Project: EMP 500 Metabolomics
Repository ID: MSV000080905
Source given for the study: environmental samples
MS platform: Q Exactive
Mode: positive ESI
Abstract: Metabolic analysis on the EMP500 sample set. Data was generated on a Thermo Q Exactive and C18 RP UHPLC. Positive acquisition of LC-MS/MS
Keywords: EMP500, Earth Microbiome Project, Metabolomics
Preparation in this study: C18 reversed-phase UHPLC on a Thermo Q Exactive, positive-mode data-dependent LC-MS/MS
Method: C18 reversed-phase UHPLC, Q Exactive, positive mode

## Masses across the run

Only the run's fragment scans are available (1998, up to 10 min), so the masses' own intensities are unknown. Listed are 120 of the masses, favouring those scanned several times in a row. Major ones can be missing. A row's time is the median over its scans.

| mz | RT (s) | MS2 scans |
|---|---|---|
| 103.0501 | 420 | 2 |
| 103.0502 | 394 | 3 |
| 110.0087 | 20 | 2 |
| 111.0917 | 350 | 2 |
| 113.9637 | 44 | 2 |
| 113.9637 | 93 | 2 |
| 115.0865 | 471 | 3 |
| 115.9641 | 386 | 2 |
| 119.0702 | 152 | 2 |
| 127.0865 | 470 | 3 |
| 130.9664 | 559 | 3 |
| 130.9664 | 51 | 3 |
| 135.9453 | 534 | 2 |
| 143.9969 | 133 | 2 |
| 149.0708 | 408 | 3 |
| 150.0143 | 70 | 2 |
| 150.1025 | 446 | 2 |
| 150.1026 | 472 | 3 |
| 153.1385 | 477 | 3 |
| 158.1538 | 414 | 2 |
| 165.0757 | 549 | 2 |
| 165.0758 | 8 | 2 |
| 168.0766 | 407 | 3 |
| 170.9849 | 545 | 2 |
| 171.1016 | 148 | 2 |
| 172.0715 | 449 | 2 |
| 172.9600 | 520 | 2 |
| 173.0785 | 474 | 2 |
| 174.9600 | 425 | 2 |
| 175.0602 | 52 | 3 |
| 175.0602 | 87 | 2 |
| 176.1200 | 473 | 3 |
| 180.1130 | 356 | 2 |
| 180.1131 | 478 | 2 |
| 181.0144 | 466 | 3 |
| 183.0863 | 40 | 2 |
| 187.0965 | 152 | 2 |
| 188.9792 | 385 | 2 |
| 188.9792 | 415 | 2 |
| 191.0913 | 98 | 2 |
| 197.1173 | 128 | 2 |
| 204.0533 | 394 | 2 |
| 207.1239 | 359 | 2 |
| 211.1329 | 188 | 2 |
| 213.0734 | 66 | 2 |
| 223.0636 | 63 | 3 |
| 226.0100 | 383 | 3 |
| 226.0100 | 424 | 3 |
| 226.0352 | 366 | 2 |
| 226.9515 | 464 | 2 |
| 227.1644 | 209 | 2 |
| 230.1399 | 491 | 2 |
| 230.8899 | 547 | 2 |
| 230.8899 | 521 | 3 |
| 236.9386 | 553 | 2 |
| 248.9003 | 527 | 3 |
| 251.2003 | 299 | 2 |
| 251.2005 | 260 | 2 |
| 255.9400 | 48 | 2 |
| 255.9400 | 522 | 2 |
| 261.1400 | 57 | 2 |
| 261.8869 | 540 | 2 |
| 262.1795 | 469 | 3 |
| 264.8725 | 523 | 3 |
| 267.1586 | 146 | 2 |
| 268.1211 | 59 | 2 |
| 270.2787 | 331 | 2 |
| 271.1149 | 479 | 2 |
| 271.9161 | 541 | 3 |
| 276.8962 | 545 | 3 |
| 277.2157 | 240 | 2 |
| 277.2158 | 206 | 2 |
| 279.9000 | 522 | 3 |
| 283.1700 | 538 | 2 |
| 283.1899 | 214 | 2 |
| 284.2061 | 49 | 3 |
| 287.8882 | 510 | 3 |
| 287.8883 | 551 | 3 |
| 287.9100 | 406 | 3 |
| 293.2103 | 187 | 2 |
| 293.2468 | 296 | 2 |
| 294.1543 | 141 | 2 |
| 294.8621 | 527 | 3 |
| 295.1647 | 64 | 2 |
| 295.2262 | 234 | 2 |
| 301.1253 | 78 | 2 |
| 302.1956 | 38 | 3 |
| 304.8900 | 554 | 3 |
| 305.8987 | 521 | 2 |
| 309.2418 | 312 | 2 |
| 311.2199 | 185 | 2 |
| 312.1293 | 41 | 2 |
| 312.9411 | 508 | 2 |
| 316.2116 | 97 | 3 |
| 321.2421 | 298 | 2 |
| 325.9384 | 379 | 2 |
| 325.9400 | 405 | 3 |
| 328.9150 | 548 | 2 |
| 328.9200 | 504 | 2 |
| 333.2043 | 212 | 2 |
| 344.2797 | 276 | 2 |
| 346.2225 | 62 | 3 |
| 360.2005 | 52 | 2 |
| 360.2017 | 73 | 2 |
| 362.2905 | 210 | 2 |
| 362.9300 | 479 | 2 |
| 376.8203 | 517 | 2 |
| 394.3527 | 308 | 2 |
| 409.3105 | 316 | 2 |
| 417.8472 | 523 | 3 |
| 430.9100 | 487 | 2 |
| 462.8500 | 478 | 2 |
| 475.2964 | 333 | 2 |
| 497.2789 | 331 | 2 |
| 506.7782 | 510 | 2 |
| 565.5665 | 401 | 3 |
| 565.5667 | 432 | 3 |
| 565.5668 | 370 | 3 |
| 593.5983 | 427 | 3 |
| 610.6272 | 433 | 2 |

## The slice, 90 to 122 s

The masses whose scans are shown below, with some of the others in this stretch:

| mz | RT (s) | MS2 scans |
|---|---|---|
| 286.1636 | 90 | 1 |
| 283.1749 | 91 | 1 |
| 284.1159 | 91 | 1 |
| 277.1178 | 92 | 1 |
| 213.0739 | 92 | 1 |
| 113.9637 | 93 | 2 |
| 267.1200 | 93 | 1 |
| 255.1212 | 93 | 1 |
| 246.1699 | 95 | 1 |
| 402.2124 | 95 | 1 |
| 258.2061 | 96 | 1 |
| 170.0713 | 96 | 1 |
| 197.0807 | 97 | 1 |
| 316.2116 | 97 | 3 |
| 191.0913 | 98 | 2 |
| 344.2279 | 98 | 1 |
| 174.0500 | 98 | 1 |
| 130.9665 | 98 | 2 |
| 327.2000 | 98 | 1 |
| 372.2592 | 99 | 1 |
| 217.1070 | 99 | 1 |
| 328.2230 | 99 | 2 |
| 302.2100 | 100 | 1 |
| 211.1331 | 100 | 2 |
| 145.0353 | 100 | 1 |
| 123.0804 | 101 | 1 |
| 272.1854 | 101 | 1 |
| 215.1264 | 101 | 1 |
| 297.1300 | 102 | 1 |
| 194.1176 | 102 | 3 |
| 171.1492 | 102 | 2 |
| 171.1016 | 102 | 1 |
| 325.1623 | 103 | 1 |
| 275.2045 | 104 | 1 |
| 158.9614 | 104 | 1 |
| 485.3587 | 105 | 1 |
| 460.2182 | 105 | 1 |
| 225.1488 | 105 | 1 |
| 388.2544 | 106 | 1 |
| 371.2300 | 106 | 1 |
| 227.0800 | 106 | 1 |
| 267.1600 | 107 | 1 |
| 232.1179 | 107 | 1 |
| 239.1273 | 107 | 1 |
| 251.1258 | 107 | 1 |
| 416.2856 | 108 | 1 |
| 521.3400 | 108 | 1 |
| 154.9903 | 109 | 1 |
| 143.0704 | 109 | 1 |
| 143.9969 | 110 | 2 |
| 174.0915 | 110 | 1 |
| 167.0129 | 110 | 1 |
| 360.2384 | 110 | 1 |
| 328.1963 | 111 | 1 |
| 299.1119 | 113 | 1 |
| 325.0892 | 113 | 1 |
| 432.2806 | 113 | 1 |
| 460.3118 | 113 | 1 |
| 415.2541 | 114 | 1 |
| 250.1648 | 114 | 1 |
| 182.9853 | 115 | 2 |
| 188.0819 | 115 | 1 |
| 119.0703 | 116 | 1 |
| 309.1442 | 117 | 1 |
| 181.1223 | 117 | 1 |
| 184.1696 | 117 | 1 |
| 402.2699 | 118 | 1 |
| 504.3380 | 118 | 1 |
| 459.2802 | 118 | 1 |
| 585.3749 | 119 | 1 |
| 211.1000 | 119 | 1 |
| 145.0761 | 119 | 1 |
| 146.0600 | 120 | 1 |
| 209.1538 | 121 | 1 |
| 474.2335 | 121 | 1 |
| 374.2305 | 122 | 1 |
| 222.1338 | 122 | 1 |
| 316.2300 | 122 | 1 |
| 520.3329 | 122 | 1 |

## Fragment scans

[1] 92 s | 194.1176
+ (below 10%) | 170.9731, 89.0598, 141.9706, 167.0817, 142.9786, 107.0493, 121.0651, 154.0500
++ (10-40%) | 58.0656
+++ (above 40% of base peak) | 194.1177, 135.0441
Losses from the precursor: C3H9N to 135.0441. Assigned ions: 135.0441 C8H7O2+, 107.0493 C7H7O+, 58.0656 C3H8N+. Ion C11H16NO2+, likely [M]+ of C11H16NO2; structure open.
Ranked candidates for C11H16NO2 [M]+:
(4-carboxyphenyl)methyl-trimethylazanium, C[N+](C)(C)Cc1ccc(C(=O)O)cc1: 0.57
(3-carboxyphenyl)methyl-trimethylazanium, C[N+](C)(C)Cc1cccc(C(=O)O)c1: 0.06
not listed: 0.37

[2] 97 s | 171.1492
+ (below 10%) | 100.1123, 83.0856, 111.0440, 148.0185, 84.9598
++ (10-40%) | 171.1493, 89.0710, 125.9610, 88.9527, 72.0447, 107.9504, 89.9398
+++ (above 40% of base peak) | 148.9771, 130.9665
Fragments: 89.0710 C3H9N2O+, 72.0447 C3H6NO+. Best ion formula, uncertain: C9H19N2O+. Much of the strong signal is not assigned to this ion.

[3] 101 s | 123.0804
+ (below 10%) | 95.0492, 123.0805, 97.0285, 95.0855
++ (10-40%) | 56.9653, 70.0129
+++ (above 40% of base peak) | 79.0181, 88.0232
Fragment formulas: 95.0492 C6H7O+, 79.0181 C5H3O+. Ion C8H11O+, likely [M+H]+ of C8H10O; structure open. Much of the strong signal is not assigned to this ion.

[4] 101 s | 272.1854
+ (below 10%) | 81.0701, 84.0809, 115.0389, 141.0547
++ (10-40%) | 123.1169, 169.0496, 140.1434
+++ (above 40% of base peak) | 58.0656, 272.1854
Fragment formulas: 140.1434 C9H18N+, 123.1169 C9H15+, 81.0701 C6H9+, 58.0656 C3H8N+. Ion C14H26NO4+, likely [M+H]+ of C14H25NO4; structure open. Likely class: Fatty Acyls.
Ranked candidates for C14H25NO4 [M+H]+:
COC(=O)CCC(=O)OC1CC(C)(C)NC(C)(C)C1: 0.25
CC1(C)CC(OC(=O)CCCC(=O)O)CC(C)(C)N1: 0.23
CC(CC(=O)OC1CC(C)(C)NC(C)(C)C1)C(=O)O: 0.04
not listed: 0.48

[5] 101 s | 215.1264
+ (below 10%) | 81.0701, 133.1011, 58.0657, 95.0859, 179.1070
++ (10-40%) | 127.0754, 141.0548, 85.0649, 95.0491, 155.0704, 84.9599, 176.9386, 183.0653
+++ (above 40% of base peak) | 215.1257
Fragments with one fitting formula: 141.0548 C7H9O3+, 95.0859 C7H11+, 85.0649 C5H9O+, 81.0701 C6H9+, 58.0657 C3H8N+.

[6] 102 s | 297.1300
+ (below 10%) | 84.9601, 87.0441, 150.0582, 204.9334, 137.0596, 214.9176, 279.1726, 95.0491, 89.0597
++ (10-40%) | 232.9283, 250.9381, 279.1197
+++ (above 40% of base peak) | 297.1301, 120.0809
Losses from the precursor: H2O to 279.1197. Fragments with one fitting formula: 89.0597 C4H9O2+, 87.0441 C4H7O2+.

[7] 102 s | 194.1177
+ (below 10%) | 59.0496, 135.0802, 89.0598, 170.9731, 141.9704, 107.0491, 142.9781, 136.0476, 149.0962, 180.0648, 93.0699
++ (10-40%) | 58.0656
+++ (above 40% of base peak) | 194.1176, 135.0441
Losses from the precursor: C3H9N to 135.0441. Ion C11H16NO2+, likely [M]+ of C11H16NO2; structure open.
Ranked candidates for C11H16NO2 [M]+:
(4-carboxyphenyl)methyl-trimethylazanium, C[N+](C)(C)Cc1ccc(C(=O)O)cc1: 0.57
(3-carboxyphenyl)methyl-trimethylazanium, C[N+](C)(C)Cc1cccc(C(=O)O)c1: 0.06
not listed: 0.37

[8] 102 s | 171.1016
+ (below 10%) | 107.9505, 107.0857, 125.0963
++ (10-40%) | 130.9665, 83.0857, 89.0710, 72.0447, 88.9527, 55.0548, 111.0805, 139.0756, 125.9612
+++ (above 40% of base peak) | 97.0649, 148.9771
Losses from the precursor: CH4O to 139.0756, C2H4O2 to 111.0805. Assigned ions: 97.0649 C6H9O+, 83.0857 C6H11+. Ion C9H15O3+, likely [M+H]+ of C9H14O3; structure open.

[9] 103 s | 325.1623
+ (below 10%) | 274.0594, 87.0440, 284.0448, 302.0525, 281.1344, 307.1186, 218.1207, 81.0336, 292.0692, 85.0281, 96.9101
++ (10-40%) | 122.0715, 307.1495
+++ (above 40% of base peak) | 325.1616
Best ion formula, uncertain: C15H26NaO6+. This scan alone may not settle the call.

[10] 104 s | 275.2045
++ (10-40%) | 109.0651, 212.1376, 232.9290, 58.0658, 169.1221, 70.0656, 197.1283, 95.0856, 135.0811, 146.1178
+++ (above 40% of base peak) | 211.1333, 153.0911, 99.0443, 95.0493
Fragments with one fitting formula: 70.0656 C4H8N+, 58.0658 C3H8N+.

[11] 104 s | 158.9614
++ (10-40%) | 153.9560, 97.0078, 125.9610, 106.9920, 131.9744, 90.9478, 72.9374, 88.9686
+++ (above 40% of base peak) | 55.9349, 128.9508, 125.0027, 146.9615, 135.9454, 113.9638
Reads as salt cluster ion.

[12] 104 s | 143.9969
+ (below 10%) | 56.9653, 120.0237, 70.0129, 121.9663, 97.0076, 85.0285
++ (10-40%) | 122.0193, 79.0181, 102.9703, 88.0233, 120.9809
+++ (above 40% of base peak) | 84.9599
Reads as inorganic or metal-containing ion. This scan alone may not settle the call.

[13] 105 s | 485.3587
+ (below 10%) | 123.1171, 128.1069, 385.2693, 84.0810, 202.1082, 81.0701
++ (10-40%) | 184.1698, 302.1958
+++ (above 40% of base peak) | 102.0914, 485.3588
Assigned product ions: 302.1958 C15H28NO5+, 184.1698 C11H22NO+, 123.1171 C9H15+, 102.0914 C5H12NO+. Ion C26H49N2O6+, likely [M+H]+ of C26H48N2O6; structure open. Likely class: Piperidines.
Ranked candidates for C26H48N2O6 [M+H]+:
CC1(C)CC(OC(=O)CCC(=O)OC2CC(C)(C)N(CCO)C(C)(C)C2)CC(C)(C)N1CCO: 0.49
CCON1C(C)(C)CC(OC(=O)CCC(=O)OC2CC(C)(C)N(OCC)C(C)(C)C2)CC1(C)C: 0.05
not listed: 0.46

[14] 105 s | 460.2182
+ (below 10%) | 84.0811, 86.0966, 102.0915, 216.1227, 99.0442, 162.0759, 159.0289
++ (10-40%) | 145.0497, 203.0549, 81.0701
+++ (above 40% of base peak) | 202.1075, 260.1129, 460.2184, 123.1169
Best ion formula, uncertain: C21H34NO10+.
Ranked candidates for C21H33NO10 [M+H]+:
CC1(C)CC(OC(=O)CCC(=O)O)CC(C)(C)N1CCOC(=O)CCC(=O)OCC(=O)O (in silico): 0.11
not listed: 0.89

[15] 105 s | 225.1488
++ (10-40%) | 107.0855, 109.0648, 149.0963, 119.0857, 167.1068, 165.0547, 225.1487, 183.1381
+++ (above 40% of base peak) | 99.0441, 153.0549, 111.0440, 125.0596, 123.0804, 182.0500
Assigned ions: 153.0549 C8H9O3+, 99.0441 C5H7O2+. Ion C13H21O3+, likely [M+H]+ of C13H20O3; structure open.

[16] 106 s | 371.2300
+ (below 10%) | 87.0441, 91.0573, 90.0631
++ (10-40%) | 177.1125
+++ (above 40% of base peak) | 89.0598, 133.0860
Fragment formulas: 177.1125 C8H17O4+, 133.0860 C6H13O3+, 89.0598 C4H9O2+. [M+H]+ of C16H34O9, probably Octaethylene glycol, OCCOCCOCCOCCOCCOCCOCCOCCO. Likely class: Organooxygen compounds.
Ranked candidates for C16H34O9 [M+H]+:
Octaethylene glycol, OCCOCCOCCOCCOCCOCCOCCOCCO: 0.73
not listed: 0.27

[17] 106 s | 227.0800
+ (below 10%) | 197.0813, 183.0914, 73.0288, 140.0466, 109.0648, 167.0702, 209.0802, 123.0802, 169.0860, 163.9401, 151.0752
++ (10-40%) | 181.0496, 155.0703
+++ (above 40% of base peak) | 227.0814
Losses from the precursor: CO2 to 183.0914. Best ion formula, uncertain: C13H11N2O2+. This scan alone may not settle the call.

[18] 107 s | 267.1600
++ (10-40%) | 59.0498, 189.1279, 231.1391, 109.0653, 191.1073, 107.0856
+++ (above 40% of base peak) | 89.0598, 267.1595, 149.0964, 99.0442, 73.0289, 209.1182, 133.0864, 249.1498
Losses from the precursor: H2O to 249.1498, 2 H2O to 231.1391. Ion C15H23O4+, likely [M+H]+ of C15H22O4; structure open. This scan alone may not settle the call.

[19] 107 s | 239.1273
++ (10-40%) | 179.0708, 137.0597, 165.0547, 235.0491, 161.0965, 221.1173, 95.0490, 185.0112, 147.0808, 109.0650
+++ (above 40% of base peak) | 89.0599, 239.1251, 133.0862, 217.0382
Losses from the precursor: H2O to 221.1173. Fragments with one fitting formula: 133.0862 C6H13O3+, 109.0650 C7H9O+, 89.0599 C4H9O2+.

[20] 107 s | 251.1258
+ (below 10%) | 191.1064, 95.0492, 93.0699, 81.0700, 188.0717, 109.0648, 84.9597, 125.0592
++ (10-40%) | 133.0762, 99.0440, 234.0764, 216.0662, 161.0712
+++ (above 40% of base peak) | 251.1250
Fragments with one fitting formula: 133.0762 C8H9N2+, 93.0699 C7H9+, 81.0700 C6H9+.

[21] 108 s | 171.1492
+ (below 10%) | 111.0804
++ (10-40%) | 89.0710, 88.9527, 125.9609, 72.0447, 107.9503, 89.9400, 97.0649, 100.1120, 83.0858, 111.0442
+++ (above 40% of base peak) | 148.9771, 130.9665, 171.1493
Peaks explained: 97.0649 C6H9O+, 89.0710 C3H9N2O+, 72.0447 C3H6NO+. Best ion formula, uncertain: C9H19N2O+. Much of the strong signal is not assigned to this ion.

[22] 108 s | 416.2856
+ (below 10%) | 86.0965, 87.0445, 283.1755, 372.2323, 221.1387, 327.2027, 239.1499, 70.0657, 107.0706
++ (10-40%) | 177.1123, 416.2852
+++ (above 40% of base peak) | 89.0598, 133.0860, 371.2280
Losses from the precursor: C2H7N to 371.2280. Fragments: 371.2280 C16H35O9+, 133.0860 C6H13O3+, 89.0598 C4H9O2+. Ion C18H42NO9+, likely [M+NH4]+ of C18H38O9; structure open.
Ranked candidates for C18H38O9 [M+NH4]+:
3,6,9,12,15,18,21,24-octaoxahexacosan-1-ol, CCOCCOCCOCCOCCOCCOCCOCCOCCO: 0.41
not listed: 0.59

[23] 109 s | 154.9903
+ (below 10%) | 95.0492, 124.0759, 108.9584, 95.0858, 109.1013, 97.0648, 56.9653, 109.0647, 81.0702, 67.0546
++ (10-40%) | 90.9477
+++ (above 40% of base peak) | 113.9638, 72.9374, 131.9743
Reads as inorganic or metal-containing ion.

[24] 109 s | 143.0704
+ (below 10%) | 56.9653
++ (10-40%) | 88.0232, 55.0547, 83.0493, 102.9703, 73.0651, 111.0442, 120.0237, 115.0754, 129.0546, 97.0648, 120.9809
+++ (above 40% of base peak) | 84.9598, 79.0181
Losses from the precursor: CO to 115.0754, CH4O to 111.0442, CH2O2 to 97.0648, C2H4O2 to 83.0493. The ion is C7H11O3+. This scan alone may not settle the call.
Ranked candidates for C7H12O4 [M+H-H2O]+:
Methyl hexanedioate, COC(=O)CCCCC(=O)O: 0.17
not listed: 0.83

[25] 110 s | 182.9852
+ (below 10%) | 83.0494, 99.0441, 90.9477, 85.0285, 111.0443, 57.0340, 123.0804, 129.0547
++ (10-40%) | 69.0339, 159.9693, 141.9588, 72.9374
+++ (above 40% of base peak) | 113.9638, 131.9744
Likely iron adduct ion: FeC5H7N2O2+. This scan alone may not settle the call.

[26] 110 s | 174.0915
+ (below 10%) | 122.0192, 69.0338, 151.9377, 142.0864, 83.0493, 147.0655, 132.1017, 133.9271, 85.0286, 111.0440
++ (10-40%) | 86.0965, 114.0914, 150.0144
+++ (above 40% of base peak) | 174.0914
Best ion formula, uncertain: C11H12NO+. This spectrum alone may not be enough to confirm it.

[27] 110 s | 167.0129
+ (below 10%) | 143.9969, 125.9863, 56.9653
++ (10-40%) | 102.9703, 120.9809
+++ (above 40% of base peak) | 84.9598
Reads as inorganic or metal-containing ion.

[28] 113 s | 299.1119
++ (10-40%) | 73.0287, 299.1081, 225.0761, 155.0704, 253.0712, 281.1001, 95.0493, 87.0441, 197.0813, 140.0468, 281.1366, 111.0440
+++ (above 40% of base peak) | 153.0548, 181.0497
Fragment formulas: 181.0497 C9H9O4+, 153.0548 C8H9O3+, 73.0287 C3H5O2+. The ion is C14H19O7+.

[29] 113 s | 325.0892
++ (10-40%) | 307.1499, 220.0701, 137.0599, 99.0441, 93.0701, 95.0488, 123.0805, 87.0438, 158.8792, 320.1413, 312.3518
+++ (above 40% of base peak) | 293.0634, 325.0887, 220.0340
Losses from the precursor: CH4O to 293.0634. Fragments with one fitting formula: 93.0701 C7H9+, 87.0438 C4H7O2+.

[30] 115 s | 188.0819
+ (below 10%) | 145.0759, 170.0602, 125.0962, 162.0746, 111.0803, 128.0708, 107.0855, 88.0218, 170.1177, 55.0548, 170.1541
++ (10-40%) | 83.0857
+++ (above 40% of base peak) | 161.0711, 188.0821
Losses from the precursor: HCN to 161.0711. Fragments with one fitting formula: 145.0759 C9H9N2+, 83.0857 C6H11+. Tentative formulas, best first: C10H10N3O+ 0.29.

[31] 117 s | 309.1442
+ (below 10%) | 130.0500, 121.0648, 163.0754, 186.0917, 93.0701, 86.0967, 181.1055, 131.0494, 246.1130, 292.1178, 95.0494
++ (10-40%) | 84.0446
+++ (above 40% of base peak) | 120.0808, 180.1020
Peaks explained: 180.1020 C10H14NO2+, 120.0808 C8H10N+, 84.0446 C4H6NO+. Ion C15H21N2O5+, likely [M+H]+ of C15H20N2O5; structure open. Likely class: Carboxylic acids and derivatives.
Ranked candidates for C15H20N2O5 [M+H]+:
COC(=O)C(Cc1ccccc1)NC(=O)CCC(N)C(=O)O (in silico): 0.23
not listed: 0.77

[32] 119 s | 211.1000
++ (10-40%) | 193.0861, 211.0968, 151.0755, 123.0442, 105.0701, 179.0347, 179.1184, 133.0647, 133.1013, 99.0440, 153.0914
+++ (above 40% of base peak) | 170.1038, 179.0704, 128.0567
Fragments with one fitting formula: 133.1013 C10H13+, 105.0701 C8H9+.

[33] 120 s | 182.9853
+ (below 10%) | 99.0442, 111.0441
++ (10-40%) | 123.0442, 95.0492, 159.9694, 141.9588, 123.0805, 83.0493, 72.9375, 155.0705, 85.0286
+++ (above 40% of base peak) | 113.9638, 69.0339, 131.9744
Likely iron adduct ion: FeC5H7N2O2+.

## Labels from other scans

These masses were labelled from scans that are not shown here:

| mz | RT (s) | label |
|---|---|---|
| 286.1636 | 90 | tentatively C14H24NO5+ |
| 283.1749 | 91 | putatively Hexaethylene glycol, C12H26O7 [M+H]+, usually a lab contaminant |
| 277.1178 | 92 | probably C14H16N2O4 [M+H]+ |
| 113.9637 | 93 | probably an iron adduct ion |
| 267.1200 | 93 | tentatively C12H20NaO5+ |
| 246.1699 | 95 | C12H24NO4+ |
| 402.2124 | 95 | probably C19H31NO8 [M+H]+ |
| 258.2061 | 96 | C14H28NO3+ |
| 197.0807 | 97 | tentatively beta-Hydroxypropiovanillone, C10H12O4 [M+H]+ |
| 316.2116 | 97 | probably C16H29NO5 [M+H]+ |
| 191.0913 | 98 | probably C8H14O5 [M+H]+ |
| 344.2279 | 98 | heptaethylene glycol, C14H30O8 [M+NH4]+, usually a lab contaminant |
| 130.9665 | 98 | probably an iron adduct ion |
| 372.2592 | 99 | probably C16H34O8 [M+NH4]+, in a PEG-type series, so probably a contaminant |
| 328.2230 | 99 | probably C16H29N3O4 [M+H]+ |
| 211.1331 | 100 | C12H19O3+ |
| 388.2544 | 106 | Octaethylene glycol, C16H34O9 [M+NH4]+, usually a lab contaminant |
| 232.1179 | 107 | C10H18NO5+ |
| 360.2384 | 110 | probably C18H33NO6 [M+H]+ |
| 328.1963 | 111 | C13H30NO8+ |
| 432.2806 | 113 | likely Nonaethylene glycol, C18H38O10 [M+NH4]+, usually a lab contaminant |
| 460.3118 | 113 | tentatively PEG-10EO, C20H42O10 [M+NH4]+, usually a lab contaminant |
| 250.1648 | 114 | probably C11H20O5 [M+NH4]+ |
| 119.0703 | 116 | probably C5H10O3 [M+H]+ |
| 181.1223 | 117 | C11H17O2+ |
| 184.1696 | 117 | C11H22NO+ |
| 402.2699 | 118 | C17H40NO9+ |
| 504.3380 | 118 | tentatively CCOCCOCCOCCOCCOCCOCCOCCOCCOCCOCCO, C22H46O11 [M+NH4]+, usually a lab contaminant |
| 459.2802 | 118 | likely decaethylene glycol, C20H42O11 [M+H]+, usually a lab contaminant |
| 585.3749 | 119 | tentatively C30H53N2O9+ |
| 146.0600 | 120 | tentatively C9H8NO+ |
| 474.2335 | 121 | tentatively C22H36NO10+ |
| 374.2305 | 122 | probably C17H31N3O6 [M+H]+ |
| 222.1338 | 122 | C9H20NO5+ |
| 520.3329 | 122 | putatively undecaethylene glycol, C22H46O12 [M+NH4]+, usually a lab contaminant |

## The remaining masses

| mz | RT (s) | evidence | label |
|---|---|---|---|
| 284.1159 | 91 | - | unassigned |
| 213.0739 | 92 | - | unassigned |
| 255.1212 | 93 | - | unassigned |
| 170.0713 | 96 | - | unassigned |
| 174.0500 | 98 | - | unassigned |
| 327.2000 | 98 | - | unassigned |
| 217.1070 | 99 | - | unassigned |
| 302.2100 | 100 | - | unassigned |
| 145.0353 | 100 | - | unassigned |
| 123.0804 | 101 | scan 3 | probably C8H10O [M+H]+ (the spectrum may be mixed) |
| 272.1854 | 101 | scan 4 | probably C14H25NO4 [M+H]+ |
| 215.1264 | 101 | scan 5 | unassigned |
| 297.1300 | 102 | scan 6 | unassigned |
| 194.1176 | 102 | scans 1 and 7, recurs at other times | probably C11H16NO2 [M]+ (perhaps background, or a peak's tail) |
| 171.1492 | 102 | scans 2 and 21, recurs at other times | tentatively C9H19N2O+ (the spectrum may be mixed) (perhaps background, or a peak's tail) |
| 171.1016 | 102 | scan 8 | probably C9H14O3 [M+H]+ |
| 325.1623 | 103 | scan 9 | tentatively C15H26NaO6+ |
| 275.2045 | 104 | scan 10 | unassigned |
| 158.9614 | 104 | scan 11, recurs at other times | probably a salt cluster ion (perhaps background, or a peak's tail) |
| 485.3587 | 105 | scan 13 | probably C26H48N2O6 [M+H]+ |
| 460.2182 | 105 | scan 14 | tentatively C21H34NO10+ |
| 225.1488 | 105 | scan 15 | probably C13H20O3 [M+H]+ |
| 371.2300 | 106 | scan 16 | likely Octaethylene glycol, C16H34O9 [M+H]+, usually a lab contaminant |
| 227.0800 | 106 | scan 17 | tentatively C13H11N2O2+ |
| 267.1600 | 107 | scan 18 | probably C15H22O4 [M+H]+ |
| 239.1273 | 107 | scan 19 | unassigned |
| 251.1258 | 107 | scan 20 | unassigned |
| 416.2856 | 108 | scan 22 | probably C18H38O9 [M+NH4]+, in a PEG-type series, so probably a contaminant |
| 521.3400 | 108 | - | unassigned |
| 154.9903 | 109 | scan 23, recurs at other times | probably an inorganic or metal-containing ion (perhaps background, or a peak's tail) |
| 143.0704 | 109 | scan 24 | probably C7H11O3+ |
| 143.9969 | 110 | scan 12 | probably an inorganic or metal-containing ion |
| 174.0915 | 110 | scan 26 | tentatively C11H12NO+ |
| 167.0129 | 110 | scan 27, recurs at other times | probably an inorganic or metal-containing ion (perhaps background, or a peak's tail) |
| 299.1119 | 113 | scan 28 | C14H19O7+ |
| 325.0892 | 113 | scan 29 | unassigned |
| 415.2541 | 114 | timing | probably [M+H]+ of the molecule that gives 432.2806 (likely Nonaethylene glycol), usually a lab contaminant |
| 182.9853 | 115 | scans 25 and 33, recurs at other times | probably an iron adduct ion (perhaps background, or a peak's tail) |
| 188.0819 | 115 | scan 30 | unassigned |
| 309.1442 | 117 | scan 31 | probably C15H20N2O5 [M+H]+ |
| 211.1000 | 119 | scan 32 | unassigned |
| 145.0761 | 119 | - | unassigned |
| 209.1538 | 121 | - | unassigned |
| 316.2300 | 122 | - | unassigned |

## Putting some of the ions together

- At 113 s, 2 masses probably come from one molecule, likely Nonaethylene glycol (C18H38O10), usually a lab contaminant: 432.2806 [M+NH4]+ and 415.2541 [M+H]+.